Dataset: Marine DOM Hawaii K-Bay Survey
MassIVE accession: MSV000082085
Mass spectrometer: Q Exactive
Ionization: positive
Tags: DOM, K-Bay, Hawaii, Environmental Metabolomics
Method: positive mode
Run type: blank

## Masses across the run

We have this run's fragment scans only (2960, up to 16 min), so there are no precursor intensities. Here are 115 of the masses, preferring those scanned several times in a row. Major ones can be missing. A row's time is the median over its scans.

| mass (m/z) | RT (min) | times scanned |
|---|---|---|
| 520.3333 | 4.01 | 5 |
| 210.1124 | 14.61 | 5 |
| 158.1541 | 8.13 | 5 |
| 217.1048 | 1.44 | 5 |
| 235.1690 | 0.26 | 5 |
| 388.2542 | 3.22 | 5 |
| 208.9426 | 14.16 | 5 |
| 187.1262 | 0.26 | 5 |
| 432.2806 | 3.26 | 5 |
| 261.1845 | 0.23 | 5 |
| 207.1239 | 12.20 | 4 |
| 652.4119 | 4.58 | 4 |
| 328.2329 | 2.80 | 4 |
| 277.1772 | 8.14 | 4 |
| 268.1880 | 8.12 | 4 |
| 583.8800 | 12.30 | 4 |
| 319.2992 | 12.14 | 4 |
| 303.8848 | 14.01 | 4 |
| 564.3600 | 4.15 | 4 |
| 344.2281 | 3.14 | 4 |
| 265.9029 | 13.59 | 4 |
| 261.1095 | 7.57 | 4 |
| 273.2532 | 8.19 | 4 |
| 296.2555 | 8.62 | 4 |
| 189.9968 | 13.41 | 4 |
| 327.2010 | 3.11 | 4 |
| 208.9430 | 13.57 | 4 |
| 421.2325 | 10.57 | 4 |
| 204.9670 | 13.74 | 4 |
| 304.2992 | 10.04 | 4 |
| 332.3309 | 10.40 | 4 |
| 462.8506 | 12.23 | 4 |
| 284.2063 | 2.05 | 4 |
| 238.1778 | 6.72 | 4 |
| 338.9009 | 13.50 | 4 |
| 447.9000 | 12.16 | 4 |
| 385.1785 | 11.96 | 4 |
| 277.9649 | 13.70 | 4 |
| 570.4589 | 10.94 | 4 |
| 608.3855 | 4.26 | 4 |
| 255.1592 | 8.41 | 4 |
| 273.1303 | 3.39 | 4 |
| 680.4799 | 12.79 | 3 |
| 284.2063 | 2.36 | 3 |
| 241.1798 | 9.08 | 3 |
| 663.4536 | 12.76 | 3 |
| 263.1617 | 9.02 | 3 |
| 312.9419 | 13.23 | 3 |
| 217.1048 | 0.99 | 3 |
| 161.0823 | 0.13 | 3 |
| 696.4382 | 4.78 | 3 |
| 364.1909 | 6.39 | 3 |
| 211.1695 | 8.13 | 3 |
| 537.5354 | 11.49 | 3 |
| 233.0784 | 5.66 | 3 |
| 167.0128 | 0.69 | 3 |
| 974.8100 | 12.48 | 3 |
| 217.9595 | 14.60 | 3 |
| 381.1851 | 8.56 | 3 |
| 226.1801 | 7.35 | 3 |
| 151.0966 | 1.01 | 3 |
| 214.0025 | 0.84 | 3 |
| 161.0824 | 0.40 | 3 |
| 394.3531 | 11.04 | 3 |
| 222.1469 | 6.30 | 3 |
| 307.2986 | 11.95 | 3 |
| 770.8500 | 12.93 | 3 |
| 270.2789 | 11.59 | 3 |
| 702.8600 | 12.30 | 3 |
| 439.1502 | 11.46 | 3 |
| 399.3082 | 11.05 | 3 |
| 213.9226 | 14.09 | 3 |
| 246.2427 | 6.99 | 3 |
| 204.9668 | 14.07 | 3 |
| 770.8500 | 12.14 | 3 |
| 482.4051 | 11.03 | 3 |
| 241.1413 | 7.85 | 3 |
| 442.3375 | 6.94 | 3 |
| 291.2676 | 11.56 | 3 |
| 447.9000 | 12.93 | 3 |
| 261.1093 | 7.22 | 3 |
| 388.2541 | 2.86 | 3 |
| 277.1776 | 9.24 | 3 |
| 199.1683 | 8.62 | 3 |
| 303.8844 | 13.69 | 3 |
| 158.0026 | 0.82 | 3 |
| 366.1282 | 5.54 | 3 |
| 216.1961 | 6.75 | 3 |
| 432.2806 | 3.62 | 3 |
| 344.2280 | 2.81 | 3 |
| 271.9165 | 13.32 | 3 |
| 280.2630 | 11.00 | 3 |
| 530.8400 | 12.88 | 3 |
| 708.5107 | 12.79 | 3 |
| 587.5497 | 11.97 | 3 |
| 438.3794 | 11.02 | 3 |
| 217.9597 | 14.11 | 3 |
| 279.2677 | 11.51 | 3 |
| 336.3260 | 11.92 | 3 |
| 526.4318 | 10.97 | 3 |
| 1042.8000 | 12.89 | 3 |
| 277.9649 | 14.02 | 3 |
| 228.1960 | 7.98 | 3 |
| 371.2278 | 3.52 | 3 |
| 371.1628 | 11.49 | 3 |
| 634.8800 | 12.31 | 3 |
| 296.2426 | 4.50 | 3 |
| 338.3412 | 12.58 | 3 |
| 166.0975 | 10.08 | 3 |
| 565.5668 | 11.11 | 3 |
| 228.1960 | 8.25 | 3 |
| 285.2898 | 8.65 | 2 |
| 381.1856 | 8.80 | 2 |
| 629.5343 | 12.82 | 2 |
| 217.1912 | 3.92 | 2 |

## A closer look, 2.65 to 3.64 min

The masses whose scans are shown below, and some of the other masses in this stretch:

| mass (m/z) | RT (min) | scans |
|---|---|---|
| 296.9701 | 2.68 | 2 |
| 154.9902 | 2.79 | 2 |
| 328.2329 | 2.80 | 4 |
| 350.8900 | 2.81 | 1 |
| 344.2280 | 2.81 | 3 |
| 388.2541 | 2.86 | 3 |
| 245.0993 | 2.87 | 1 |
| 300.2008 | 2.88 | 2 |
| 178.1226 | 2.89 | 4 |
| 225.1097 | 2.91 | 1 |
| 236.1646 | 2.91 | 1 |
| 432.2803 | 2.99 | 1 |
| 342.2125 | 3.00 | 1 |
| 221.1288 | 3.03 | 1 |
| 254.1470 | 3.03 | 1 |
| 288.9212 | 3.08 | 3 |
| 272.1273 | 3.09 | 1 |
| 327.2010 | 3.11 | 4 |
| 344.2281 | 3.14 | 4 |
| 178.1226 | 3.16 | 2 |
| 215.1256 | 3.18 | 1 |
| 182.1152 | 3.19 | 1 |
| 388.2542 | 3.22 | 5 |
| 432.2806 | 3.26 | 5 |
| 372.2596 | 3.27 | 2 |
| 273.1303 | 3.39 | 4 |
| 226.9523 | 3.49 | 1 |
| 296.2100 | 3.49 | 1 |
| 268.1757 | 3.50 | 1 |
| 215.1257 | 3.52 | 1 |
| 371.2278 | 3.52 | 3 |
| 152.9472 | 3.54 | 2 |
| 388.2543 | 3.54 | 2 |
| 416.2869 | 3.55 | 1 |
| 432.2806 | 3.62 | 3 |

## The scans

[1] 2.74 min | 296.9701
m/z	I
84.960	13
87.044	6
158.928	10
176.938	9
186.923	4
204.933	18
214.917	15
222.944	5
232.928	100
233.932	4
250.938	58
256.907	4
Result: Likely inorganic or metal-containing ion.

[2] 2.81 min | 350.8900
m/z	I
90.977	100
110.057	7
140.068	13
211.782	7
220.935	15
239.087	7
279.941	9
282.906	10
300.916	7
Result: Likely inorganic or metal-containing ion.

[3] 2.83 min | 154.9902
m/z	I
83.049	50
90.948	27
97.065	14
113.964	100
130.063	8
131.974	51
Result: Reads as iron adduct ion (FeC4H7N2O+).

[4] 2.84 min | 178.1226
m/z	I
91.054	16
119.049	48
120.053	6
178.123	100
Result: Ion formula C11H16NO+; adduct and structure open.
Peak assignments: 91.054: C7H7+; 119.049: C8H7O+; 178.123: C11H16NO+ (precursor)

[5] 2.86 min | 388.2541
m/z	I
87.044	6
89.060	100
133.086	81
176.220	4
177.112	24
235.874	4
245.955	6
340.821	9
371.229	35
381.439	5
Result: Best structure, with high confidence: Octaethylene glycol, OCCOCCOCCOCCOCCOCCOCCOCCO (C16H34O9, [M+NH4]+). Class: Organooxygen compounds.
Candidates for C16H34O9 [M+NH4]+, with the chance of each: Octaethylene glycol, OCCOCCOCCOCCOCCOCCOCCOCCO 90%; something else 10%
Peak assignments: 87.044: C4H7O2+; 89.060: C4H9O2+; 133.086: C6H13O3+; 177.112: C8H17O4+; 371.229: C16H35O9+

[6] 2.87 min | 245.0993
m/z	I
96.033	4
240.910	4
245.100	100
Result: Ion formula probably C9H18NaO6+. This ion alone may not settle the call.

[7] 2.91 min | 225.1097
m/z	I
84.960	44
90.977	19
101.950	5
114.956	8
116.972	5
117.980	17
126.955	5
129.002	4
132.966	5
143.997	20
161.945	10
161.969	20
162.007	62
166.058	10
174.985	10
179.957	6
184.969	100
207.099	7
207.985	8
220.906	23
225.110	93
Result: Ion formula probably C10H18NaO4+. This spectrum alone may not be enough to confirm it. Much of the strong signal is not assigned to this ion.

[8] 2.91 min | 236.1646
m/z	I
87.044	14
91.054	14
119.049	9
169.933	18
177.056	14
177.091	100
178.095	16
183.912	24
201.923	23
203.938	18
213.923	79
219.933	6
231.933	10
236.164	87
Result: Ion formula probably C14H22NO2+.

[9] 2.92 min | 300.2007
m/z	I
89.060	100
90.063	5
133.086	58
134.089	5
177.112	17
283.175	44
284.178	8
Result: Best structure, with high confidence: Hexaethylene glycol, OCCOCCOCCOCCOCCOCCO (C12H26O7, [M+NH4]+). Class: Organooxygen compounds.
Candidates for C12H26O7 [M+NH4]+, with the chance of each: Hexaethylene glycol, OCCOCCOCCOCCOCCOCCO 94%; something else 6%
Peak assignments: 89.060: C4H9O2+; 133.086: C6H13O3+; 283.175: C12H27O7+

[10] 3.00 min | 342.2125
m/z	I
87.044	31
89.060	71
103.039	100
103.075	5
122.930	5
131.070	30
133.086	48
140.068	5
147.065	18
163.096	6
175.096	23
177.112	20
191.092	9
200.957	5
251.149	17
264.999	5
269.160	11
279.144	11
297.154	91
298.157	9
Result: [M+NH4]+ of C14H28O8; a weak lead is CCOC(=O)COCCOCCOCCOCCOCCO or something close to it.
Candidates for C14H28O8 [M+NH4]+, with the chance of each: CCOC(=O)COCCOCCOCCOCCOCCO 42%; something else 58%
Peak assignments: 87.044: C4H7O2+; 89.060: C4H9O2+; 103.039: C4H7O3+; 103.075: C5H11O2+; 131.070: C6H11O3+; 133.086: C6H13O3+; 147.065: C6H11O4+; 163.096: C7H15O4+; 175.096: C8H15O4+; 177.112: C8H17O4+; 251.149: C11H23O6+; 269.160: C11H25O7+; 279.144: C12H23O7+; 297.154: C12H25O8+

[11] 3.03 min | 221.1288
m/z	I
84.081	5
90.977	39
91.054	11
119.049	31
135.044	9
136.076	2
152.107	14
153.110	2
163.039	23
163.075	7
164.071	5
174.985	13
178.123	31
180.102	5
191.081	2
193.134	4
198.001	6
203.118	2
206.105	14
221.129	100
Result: Ion formula probably C12H17N2O2+.
Peak assignments: 84.081: C5H10N+; 91.054: C7H7+; 119.049: C8H7O+; 135.044: C8H7O2+; 136.076: C8H10NO+; 152.107: C9H14NO+; 163.075: C10H11O2+; 164.071: C9H10NO2+; 178.123: C11H16NO+; 180.102: C10H14NO2+; 191.081: C10H11N2O2+; 193.134: C11H17N2O+; 203.118: C12H15N2O+; 206.105: C11H14N2O2+•; 221.129: C12H17N2O2+ (precursor)

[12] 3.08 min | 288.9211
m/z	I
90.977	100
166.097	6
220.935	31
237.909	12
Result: Likely inorganic or metal-containing ion.

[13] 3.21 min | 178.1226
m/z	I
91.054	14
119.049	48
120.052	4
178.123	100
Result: Ion formula C11H16NO+; adduct and structure open.
Peak assignments: 91.054: C7H7+; 119.049: C8H7O+; 178.123: C11H16NO+ (precursor)

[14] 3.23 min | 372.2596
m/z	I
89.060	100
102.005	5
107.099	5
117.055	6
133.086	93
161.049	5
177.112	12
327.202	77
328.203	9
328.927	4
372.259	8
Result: Likely formula C16H34O8 ([M+NH4]+, ion C16H38NO8+). Class: Organooxygen compounds.
Peak assignments: 89.060: C4H9O2+; 117.055: C5H9O3+; 133.086: C6H13O3+; 177.112: C8H17O4+; 327.202: C14H31O8+; 372.259: C16H38NO8+ (precursor)

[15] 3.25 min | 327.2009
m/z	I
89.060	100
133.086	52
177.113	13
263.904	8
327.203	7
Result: Best structure, with high confidence: heptaethylene glycol, OCCOCCOCCOCCOCCOCCOCCO (C14H30O8, [M+H]+). Class: Organooxygen compounds.
Candidates for C14H30O8 [M+H]+, with the chance of each: heptaethylene glycol, OCCOCCOCCOCCOCCOCCOCCO 96%; something else 4%
Peak assignments: 89.060: C4H9O2+; 133.086: C6H13O3+; 177.113: C8H17O4+; 327.203: C14H31O8+ (precursor)

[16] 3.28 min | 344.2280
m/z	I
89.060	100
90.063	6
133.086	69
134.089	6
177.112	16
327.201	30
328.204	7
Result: Comes out with scan 15, and the two masses fit one molecule, C14H30O8, as [M+H]+ there and [M+NH4]+ here. Best structure, with high confidence: heptaethylene glycol, OCCOCCOCCOCCOCCOCCOCCO (C14H30O8, [M+NH4]+). Class: Organooxygen compounds.
Candidates for C14H30O8 [M+NH4]+, with the chance of each: heptaethylene glycol, OCCOCCOCCOCCOCCOCCOCCO 96%; something else 4%
Peak assignments: 89.060: C4H9O2+; 133.086: C6H13O3+; 177.112: C8H17O4+; 327.201: C14H31O8+

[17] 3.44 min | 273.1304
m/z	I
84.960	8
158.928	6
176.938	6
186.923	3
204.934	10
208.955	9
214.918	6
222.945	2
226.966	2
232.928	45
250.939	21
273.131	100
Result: Ion formula C11H22NaO6+; adduct and structure open. This ion alone may not settle the call.

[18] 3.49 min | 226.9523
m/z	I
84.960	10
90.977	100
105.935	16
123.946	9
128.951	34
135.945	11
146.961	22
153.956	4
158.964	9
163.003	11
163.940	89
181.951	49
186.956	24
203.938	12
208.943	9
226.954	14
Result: Likely salt cluster ion.

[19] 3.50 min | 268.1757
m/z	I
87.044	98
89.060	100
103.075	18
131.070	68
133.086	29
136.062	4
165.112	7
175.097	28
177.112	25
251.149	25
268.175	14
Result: Ion formula C11H26NO6+; adduct and structure open.
Peak assignments: 87.044: C4H7O2+; 89.060: C4H9O2+; 103.075: C5H11O2+; 131.070: C6H11O3+; 133.086: C6H13O3+; 165.112: C7H17O4+; 175.097: C8H15O4+; 177.112: C8H17O4+; 251.149: C11H23O6+; 268.175: C11H26NO6+ (precursor)

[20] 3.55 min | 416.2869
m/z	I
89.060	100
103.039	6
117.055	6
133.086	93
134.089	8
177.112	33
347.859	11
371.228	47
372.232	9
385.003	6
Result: Likely formula C18H38O9 ([M+NH4]+, ion C18H42NO9+). Class: Organooxygen compounds.
Candidates for C18H38O9 [M+NH4]+, with the chance of each: 3,6,9,12,15,18,21,24-octaoxahexacosan-1-ol, CCOCCOCCOCCOCCOCCOCCOCCOCCO 41%; something else 59%
Peak assignments: 89.060: C4H9O2+; 103.039: C4H7O3+; 117.055: C5H9O3+; 133.086: C6H13O3+; 177.112: C8H17O4+; 371.228: C16H35O9+

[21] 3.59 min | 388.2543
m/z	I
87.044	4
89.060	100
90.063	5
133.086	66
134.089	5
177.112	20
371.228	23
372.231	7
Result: Best structure, with high confidence: Octaethylene glycol, OCCOCCOCCOCCOCCOCCOCCOCCO (C16H34O9, [M+NH4]+). Class: Organooxygen compounds.
Candidates for C16H34O9 [M+NH4]+, with the chance of each: Octaethylene glycol, OCCOCCOCCOCCOCCOCCOCCOCCO 90%; something else 10%
Peak assignments: 87.044: C4H7O2+; 89.060: C4H9O2+; 133.086: C6H13O3+; 177.112: C8H17O4+; 371.228: C16H35O9+

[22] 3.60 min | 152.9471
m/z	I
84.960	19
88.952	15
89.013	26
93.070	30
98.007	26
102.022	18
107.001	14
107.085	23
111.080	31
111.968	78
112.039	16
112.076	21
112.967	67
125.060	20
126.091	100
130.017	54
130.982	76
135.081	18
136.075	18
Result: Not annotated.

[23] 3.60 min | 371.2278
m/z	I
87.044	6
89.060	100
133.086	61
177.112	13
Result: Comes out with scan 21, and together they fit one molecule, C16H34O9, as [M+NH4]+ there and [M+H]+ here. So this ion is probably C16H35O9+.
Peak assignments: 87.044: C4H7O2+; 89.060: C4H9O2+; 133.086: C6H13O3+; 177.112: C8H17O4+

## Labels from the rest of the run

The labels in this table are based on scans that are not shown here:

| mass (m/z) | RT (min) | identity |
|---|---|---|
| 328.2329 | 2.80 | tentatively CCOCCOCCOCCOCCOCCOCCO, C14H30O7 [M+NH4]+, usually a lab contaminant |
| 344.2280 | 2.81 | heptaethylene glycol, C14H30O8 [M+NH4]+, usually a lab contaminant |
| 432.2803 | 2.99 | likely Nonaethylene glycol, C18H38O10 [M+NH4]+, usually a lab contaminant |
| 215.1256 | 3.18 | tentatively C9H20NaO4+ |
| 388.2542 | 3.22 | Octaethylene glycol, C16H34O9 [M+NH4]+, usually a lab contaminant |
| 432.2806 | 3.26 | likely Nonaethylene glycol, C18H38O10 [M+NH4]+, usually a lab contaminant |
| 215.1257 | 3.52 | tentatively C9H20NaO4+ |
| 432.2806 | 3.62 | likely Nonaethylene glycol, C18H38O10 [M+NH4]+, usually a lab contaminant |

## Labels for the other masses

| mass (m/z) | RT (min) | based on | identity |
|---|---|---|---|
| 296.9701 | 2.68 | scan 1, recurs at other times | probably an inorganic or metal-containing ion (perhaps background, or a peak's tail) |
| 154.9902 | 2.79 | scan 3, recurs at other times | probably an iron adduct ion (perhaps background, or a peak's tail) |
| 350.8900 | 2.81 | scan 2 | probably an inorganic or metal-containing ion |
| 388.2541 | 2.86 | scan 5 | Octaethylene glycol, C16H34O9 [M+NH4]+, usually a lab contaminant |
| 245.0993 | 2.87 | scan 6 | tentatively C9H18NaO6+ |
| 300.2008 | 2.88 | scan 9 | Hexaethylene glycol, C12H26O7 [M+NH4]+, usually a lab contaminant |
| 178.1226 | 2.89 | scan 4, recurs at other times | C11H16NO+ (perhaps background, or a peak's tail) |
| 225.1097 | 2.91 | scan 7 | tentatively C10H18NaO4+ (the spectrum may be mixed) |
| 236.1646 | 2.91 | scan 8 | tentatively C14H22NO2+ |
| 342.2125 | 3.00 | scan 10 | tentatively CCOC(=O)COCCOCCOCCOCCOCCO or an isomer, C14H28O8 [M+NH4]+, usually a lab contaminant |
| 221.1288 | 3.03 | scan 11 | tentatively C12H17N2O2+ |
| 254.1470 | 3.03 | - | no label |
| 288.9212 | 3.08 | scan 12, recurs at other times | probably an inorganic or metal-containing ion (perhaps background, or a peak's tail) |
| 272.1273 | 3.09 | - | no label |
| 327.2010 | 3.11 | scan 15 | heptaethylene glycol, C14H30O8 [M+H]+, usually a lab contaminant |
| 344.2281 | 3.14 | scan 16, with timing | probably [M+NH4]+ of the molecule that gives 327.2010 (heptaethylene glycol), usually a lab contaminant |
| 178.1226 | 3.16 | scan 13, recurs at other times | C11H16NO+ (perhaps background, or a peak's tail) |
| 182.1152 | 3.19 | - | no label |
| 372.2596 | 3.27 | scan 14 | probably C16H34O8 [M+NH4]+, in a PEG-type series, so probably a contaminant |
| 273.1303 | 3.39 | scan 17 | probably C11H22NaO6+ |
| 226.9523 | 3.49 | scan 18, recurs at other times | probably a salt cluster ion (perhaps background, or a peak's tail) |
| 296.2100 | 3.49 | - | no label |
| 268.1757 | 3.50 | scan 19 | C11H26NO6+ |
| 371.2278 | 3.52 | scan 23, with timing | probably [M+H]+ of the molecule that gives 388.2543 (Octaethylene glycol), usually a lab contaminant |
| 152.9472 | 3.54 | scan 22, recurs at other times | no label (perhaps background, or a peak's tail) |
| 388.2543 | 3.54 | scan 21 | Octaethylene glycol, C16H34O9 [M+NH4]+, usually a lab contaminant |
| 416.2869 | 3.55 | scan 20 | probably C18H38O9 [M+NH4]+, in a PEG-type series, so probably a contaminant |

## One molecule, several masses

- At 3.11 min, 2 masses probably come from one molecule, heptaethylene glycol (C14H30O8), usually a lab contaminant: 327.2010 [M+H]+ and 344.2281 [M+NH4]+.
- At 3.54 min, 2 masses probably come from one molecule, Octaethylene glycol (C16H34O9), usually a lab contaminant: 388.2543 [M+NH4]+ and 371.2278 [M+H]+.